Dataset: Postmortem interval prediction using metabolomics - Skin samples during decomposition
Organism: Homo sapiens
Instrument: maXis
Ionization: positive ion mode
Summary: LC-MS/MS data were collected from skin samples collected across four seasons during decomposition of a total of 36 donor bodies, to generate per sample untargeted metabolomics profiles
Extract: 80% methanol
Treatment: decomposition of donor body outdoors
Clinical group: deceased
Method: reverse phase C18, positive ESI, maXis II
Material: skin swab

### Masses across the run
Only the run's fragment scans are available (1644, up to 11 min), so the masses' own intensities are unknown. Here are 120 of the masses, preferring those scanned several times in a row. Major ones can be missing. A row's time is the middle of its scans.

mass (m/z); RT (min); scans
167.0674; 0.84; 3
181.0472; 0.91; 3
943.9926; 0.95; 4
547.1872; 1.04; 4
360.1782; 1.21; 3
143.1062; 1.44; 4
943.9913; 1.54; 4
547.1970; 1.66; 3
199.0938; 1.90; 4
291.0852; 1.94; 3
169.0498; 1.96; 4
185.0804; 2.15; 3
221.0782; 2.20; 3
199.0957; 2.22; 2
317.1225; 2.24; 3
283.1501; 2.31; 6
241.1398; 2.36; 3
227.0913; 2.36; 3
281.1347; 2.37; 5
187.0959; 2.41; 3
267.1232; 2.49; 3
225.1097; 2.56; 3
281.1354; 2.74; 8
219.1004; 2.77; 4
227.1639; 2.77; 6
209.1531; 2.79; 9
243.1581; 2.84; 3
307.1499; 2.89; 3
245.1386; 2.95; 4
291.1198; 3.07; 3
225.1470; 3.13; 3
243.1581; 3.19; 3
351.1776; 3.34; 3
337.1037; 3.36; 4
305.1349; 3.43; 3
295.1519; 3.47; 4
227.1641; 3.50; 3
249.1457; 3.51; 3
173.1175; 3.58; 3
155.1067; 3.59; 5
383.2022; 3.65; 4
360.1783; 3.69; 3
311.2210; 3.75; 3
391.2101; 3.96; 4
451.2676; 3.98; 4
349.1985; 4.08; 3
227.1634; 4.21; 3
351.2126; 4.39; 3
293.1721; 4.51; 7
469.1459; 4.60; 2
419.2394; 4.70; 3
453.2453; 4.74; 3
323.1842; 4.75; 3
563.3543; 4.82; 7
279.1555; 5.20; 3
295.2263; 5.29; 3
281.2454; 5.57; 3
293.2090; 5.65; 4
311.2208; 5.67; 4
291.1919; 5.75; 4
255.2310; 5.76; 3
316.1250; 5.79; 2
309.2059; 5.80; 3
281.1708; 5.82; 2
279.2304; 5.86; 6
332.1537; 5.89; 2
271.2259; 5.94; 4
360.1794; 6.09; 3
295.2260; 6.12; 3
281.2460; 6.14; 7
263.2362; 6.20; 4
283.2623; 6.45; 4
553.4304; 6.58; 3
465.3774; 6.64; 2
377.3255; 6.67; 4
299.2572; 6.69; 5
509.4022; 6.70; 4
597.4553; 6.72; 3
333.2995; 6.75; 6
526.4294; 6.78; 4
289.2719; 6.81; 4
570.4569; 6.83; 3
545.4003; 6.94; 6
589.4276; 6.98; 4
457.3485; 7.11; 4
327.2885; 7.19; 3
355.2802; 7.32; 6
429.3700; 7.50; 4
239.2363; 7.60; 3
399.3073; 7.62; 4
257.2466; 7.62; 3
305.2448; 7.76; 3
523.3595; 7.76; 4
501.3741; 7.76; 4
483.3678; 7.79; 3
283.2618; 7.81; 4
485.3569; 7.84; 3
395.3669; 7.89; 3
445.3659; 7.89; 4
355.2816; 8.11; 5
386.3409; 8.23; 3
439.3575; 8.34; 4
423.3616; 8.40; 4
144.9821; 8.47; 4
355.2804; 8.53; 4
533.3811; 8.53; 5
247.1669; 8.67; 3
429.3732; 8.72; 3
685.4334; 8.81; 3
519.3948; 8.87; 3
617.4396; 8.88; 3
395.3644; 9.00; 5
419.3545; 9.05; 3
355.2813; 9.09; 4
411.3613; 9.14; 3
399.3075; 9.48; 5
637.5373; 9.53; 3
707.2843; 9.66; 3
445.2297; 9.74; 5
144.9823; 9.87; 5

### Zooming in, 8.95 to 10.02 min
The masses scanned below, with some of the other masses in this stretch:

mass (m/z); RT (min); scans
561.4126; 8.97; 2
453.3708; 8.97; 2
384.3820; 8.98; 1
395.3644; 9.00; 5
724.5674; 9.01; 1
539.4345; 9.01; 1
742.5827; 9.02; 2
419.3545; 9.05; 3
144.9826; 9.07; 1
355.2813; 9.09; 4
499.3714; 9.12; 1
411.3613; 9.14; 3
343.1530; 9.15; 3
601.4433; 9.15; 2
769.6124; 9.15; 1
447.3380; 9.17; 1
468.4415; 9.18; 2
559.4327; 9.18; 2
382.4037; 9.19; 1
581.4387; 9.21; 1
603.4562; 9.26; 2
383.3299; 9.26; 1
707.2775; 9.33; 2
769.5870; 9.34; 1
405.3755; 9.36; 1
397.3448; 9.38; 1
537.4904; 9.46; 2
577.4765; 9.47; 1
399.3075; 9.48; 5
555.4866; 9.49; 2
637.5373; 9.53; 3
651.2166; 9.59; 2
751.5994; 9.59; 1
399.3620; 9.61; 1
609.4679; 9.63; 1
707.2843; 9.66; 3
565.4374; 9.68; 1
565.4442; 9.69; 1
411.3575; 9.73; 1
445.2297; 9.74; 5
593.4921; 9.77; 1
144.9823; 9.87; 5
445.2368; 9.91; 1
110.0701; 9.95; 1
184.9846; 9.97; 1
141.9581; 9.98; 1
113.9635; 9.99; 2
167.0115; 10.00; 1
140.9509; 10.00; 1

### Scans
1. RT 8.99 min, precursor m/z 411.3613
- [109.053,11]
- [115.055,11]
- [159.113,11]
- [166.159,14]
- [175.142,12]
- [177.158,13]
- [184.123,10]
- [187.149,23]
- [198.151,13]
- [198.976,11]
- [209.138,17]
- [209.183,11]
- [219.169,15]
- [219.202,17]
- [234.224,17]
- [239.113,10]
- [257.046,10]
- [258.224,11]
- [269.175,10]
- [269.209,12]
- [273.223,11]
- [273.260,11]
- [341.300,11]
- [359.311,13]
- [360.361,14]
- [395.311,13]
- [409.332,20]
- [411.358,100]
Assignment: Best ion formula, uncertain: C29H47O+. A better scan would help confirm this. Some main peaks are unassigned, so the spectrum may be mixed.

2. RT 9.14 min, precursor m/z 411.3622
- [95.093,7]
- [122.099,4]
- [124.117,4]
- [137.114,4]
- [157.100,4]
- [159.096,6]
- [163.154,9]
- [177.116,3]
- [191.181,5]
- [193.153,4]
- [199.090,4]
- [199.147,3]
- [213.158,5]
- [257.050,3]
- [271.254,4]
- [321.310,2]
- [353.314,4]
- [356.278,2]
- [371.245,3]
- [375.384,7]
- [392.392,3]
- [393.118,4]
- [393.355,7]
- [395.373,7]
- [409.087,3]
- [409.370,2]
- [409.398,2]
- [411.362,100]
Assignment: Best ion formula, uncertain: C29H47O+. A better scan would help confirm this.

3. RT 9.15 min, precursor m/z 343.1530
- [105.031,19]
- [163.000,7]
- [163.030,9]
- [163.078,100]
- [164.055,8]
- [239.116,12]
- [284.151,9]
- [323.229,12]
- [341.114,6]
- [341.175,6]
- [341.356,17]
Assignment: Composition C20H23O5+; not identified further. A better scan would help confirm this. Some main peaks are unassigned, so the spectrum may be mixed.

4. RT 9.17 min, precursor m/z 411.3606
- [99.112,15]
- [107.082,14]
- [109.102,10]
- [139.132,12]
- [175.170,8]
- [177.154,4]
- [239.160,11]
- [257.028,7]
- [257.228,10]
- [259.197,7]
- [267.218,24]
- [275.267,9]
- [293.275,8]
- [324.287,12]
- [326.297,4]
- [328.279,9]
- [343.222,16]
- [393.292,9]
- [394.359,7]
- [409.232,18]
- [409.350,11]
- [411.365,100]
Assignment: Best ion formula, uncertain: C29H47O+. A better scan would help confirm this.

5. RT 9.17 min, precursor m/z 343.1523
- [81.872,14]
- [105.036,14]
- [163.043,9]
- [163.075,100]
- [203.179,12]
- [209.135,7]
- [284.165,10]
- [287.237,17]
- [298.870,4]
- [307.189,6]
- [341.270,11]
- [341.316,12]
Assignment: Tentatively Di(propylene glycol) dibenzoate, CC(COCC(C)OC(=O)c1ccccc1)OC(=O)c1ccccc1 (C20H22O5, [M+H]+). A better scan would help confirm this. Estimated probability 0.53.
Chance of each structure for C20H22O5 [M+H]+:
  Di(propylene glycol) dibenzoate, CC(COCC(C)OC(=O)c1ccccc1)OC(=O)c1ccccc1 (0.53)
  2-(2-benzoyloxypropoxy)propyl benzoate, CC(COC(=O)c1ccccc1)OCC(C)OC(=O)c1ccccc1 (0.09)
  3-(3-benzoyloxypropoxy)propyl benzoate, O=C(OCCCOCCCOC(=O)c1ccccc1)c1ccccc1 (0.08)
  3-(2-benzoyloxypropoxy)propyl benzoate, CC(COCCCOC(=O)c1ccccc1)OC(=O)c1ccccc1 (0.04)
  other (0.26)
Peak formulas, by exact mass:
  163.075: C10H11O2+

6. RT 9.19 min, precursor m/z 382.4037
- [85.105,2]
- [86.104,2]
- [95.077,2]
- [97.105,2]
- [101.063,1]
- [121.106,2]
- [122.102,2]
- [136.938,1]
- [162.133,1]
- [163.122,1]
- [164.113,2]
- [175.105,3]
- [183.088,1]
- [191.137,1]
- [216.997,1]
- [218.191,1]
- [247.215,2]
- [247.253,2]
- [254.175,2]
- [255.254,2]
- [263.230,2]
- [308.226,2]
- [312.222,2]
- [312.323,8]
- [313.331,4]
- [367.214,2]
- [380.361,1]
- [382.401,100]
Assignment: Best ion formula, uncertain: C25H52NO+.

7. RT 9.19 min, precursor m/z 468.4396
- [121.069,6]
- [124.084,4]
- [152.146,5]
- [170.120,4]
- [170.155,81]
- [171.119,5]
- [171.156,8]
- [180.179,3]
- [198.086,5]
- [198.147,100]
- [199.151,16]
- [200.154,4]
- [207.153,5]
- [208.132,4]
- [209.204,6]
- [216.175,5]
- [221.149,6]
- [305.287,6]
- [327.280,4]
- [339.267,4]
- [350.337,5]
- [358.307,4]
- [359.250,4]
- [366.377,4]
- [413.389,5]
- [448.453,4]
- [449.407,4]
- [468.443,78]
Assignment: Best ion formula, uncertain: C29H58NO3+. Estimated probability 0.57.
Peak formulas, by exact mass:
  170.155: C10H20NO+
  198.147: C11H20NO2+
  216.175: C15H22N+
  366.377: C24H48NO+
  468.443: precursor

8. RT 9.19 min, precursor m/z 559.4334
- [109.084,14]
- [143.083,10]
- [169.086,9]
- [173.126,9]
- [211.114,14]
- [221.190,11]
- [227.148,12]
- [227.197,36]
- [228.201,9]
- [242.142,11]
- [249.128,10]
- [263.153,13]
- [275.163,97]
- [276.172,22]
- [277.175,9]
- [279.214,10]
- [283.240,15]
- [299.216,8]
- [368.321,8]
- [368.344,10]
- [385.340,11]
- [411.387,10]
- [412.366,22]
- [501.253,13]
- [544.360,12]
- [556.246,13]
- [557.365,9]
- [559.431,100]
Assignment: Best ion formula, uncertain: C35H59O5+. A better scan would help confirm this. Estimated probability 0.78.
Peak formulas, by exact mass:
  169.086: C9H13O3+
  211.114: C15H15O+
  221.190: C15H25O+
  249.128: C18H17O+
  275.163: C17H23O3+
  279.214: C14H31O5+
  283.240: C21H31+
  411.387: C26H51O3+
  559.431: precursor

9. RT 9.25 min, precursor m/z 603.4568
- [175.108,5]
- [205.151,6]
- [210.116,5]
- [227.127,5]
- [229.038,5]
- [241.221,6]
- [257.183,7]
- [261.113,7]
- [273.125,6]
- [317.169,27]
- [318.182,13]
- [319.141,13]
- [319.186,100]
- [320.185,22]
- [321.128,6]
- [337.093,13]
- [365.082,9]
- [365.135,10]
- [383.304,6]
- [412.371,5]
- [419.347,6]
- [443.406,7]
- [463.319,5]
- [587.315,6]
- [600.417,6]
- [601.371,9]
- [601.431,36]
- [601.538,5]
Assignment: Best ion formula, uncertain: C35H64NaO6+. This ion alone may not settle the call. Estimated probability 0.69.
Peak formulas, by exact mass:
  175.108: C10H16NaO+
  317.169: C17H26NaO4+
  319.186: C17H28NaO4+
  419.347: C25H48NaO3+
  443.406: C27H55O4+

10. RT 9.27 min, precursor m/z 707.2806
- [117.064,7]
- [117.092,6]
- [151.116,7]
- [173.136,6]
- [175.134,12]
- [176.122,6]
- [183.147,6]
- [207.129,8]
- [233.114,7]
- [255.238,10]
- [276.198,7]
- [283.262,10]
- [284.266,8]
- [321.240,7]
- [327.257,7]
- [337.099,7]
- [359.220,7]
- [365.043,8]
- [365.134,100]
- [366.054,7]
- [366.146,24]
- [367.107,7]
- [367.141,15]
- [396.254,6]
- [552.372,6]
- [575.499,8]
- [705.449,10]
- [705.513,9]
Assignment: Tentatively Di(propylene glycol) dibenzoate, CC(COCC(C)OC(=O)c1ccccc1)OC(=O)c1ccccc1 (C20H22O5, [2M+Na]+). Estimated probability 0.56. Class: Benzene and substituted derivatives. This ion alone may not settle the call.
Peak formulas, by exact mass:
  117.092: C6H13O2+
  175.134: C9H19O3+
  233.114: C12H18NaO3+
  367.107: C26H16NaO+
  367.141: C18H23O8+

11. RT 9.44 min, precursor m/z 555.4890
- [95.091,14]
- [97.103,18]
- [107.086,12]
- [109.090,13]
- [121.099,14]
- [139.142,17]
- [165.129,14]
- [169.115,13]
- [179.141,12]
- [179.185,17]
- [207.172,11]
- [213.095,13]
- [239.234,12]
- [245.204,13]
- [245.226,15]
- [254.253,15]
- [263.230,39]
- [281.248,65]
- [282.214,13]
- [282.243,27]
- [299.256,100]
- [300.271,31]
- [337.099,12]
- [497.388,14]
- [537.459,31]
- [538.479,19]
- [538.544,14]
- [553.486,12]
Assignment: Fragments with one fitting formula: 107.086 C8H11+, 97.103 C7H13+.

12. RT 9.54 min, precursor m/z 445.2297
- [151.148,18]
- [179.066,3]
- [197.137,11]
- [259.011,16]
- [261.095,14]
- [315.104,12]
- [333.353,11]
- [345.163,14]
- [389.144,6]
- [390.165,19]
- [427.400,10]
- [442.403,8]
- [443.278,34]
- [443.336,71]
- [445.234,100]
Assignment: Best ion formula, uncertain: C20H39NaO7P+. A better scan would help confirm this.

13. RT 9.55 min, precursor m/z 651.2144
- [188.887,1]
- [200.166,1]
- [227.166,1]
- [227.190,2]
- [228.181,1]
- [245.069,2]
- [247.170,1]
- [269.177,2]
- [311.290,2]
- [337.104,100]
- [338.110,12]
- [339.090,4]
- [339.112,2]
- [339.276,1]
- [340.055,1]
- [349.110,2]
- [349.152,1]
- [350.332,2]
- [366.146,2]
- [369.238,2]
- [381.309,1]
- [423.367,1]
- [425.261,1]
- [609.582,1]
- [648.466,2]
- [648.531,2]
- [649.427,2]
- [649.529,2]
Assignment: Composition C36H36NaO10+; not identified further. Estimated probability 0.98.

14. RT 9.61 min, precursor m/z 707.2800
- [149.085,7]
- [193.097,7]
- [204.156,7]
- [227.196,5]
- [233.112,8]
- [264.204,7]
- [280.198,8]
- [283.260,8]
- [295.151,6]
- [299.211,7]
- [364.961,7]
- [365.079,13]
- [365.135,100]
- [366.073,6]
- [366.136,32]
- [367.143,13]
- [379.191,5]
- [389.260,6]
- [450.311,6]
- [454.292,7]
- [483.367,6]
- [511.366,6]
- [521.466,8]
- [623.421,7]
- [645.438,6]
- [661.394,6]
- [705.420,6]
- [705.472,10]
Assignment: Tentatively Di(propylene glycol) dibenzoate, CC(COCC(C)OC(=O)c1ccccc1)OC(=O)c1ccccc1 (C20H22O5, [2M+Na]+). This ion alone may not settle the call. Estimated probability 0.67.

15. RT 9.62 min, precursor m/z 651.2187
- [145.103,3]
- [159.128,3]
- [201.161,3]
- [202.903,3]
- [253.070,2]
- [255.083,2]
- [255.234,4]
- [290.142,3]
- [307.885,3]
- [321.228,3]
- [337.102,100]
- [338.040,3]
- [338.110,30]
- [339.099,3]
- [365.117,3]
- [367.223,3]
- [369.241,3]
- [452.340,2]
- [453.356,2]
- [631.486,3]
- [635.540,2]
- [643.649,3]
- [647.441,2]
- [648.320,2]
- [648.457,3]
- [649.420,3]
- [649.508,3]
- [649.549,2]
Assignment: Composition C36H36NaO10+; not identified further. Estimated probability 0.98.

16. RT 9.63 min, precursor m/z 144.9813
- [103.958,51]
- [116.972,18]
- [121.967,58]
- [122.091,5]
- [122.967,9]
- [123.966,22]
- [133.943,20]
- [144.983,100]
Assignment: Reads as inorganic or metal-containing ion. Estimated probability 0.80.

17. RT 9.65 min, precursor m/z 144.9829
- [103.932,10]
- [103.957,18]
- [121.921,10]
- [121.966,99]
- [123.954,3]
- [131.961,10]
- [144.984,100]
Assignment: Best ion formula, uncertain: C5H2N2NaS+. A better scan would help confirm this. Some main peaks are unassigned, so the spectrum may be mixed.

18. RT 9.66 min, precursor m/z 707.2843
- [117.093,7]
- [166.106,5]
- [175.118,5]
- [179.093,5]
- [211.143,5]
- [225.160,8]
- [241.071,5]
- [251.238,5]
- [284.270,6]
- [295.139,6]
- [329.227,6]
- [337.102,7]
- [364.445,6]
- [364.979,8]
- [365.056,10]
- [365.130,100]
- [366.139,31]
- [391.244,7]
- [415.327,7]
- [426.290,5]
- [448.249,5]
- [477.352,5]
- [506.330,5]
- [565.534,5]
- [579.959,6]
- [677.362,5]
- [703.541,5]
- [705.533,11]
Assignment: [2M+Na]+ of C20H22O5; a weak lead is Di(propylene glycol) dibenzoate, CC(COCC(C)OC(=O)c1ccccc1)OC(=O)c1ccccc1 or something close to it. This ion alone may not settle the call. Estimated probability 0.50.
Peak formulas, by exact mass:
  179.093: C7H15O5+
  241.071: C11H13O6+
  251.238: C17H31O+
  295.139: C12H23O8+

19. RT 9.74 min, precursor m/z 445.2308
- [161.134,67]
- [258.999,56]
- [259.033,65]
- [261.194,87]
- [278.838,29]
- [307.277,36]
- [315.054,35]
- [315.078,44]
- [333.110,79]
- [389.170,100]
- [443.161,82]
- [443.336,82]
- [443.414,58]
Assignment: Best ion formula, uncertain: C20H39NaO7P+. A better scan would help confirm this.

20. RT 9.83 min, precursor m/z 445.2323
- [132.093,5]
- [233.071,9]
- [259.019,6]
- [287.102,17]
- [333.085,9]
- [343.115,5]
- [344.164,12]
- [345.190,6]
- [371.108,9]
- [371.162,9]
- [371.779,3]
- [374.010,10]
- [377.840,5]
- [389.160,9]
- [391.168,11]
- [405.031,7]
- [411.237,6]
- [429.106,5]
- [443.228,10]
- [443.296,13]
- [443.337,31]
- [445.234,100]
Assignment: Best ion formula, uncertain: C20H39NaO7P+. A better scan would help confirm this.

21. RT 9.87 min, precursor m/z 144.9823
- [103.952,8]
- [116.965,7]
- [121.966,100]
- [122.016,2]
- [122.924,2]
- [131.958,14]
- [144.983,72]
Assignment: Best ion formula, uncertain: C5H2N2NaS+. A better scan would help confirm this. Some main peaks are unassigned, so the spectrum may be mixed.

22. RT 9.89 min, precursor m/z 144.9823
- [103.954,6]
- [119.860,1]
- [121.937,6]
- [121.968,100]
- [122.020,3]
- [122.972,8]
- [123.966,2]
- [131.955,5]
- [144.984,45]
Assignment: Best ion formula, uncertain: C5H2N2NaS+. A better scan would help confirm this. Some main peaks are unassigned, so the spectrum may be mixed.

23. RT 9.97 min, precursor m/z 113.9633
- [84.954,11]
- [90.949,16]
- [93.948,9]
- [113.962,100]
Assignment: Reads as inorganic or metal-containing ion. A better scan would help confirm this. Estimated probability 0.78.

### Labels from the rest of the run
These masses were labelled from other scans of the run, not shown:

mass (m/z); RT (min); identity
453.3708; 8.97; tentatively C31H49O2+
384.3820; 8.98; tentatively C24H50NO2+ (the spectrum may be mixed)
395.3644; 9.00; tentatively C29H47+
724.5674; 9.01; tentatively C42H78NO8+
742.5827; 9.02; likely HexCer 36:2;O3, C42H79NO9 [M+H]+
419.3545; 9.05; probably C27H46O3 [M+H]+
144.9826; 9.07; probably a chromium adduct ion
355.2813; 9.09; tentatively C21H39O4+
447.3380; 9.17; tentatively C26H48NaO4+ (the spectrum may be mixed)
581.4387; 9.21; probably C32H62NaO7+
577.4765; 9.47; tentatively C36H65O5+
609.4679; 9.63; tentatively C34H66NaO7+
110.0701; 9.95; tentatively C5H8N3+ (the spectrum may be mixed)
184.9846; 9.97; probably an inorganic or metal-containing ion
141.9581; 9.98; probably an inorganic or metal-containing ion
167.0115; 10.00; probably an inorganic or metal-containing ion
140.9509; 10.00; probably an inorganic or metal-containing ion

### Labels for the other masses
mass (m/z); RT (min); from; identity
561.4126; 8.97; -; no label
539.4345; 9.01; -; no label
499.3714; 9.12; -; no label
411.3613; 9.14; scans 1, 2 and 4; tentatively C29H47O+ (the spectrum may be mixed)
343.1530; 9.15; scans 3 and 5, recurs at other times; tentatively Di(propylene glycol) dibenzoate, C20H22O5 [M+H]+, usually a lab contaminant (perhaps background, or a peak's tail)
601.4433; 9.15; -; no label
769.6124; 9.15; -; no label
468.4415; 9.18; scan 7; tentatively C29H58NO3+
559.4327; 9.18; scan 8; tentatively C35H59O5+
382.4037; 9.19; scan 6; tentatively C25H52NO+
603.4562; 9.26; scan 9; tentatively C35H64NaO6+
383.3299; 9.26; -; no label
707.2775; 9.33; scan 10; tentatively Di(propylene glycol) dibenzoate, C20H22O5 [2M+Na]+, usually a lab contaminant
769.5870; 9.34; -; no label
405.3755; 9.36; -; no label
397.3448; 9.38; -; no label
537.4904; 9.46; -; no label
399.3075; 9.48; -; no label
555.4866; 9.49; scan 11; no label
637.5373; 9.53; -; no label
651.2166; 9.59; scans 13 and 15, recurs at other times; C36H36NaO10+ (perhaps background, or a peak's tail)
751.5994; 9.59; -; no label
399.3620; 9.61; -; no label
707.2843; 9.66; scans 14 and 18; tentatively Di(propylene glycol) dibenzoate, C20H22O5 [2M+Na]+, usually a lab contaminant
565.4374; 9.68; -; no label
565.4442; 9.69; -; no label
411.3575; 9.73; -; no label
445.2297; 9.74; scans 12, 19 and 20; tentatively C20H39NaO7P+
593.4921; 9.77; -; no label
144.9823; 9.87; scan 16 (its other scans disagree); probably an inorganic or metal-containing ion
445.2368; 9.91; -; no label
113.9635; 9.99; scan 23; probably an inorganic or metal-containing ion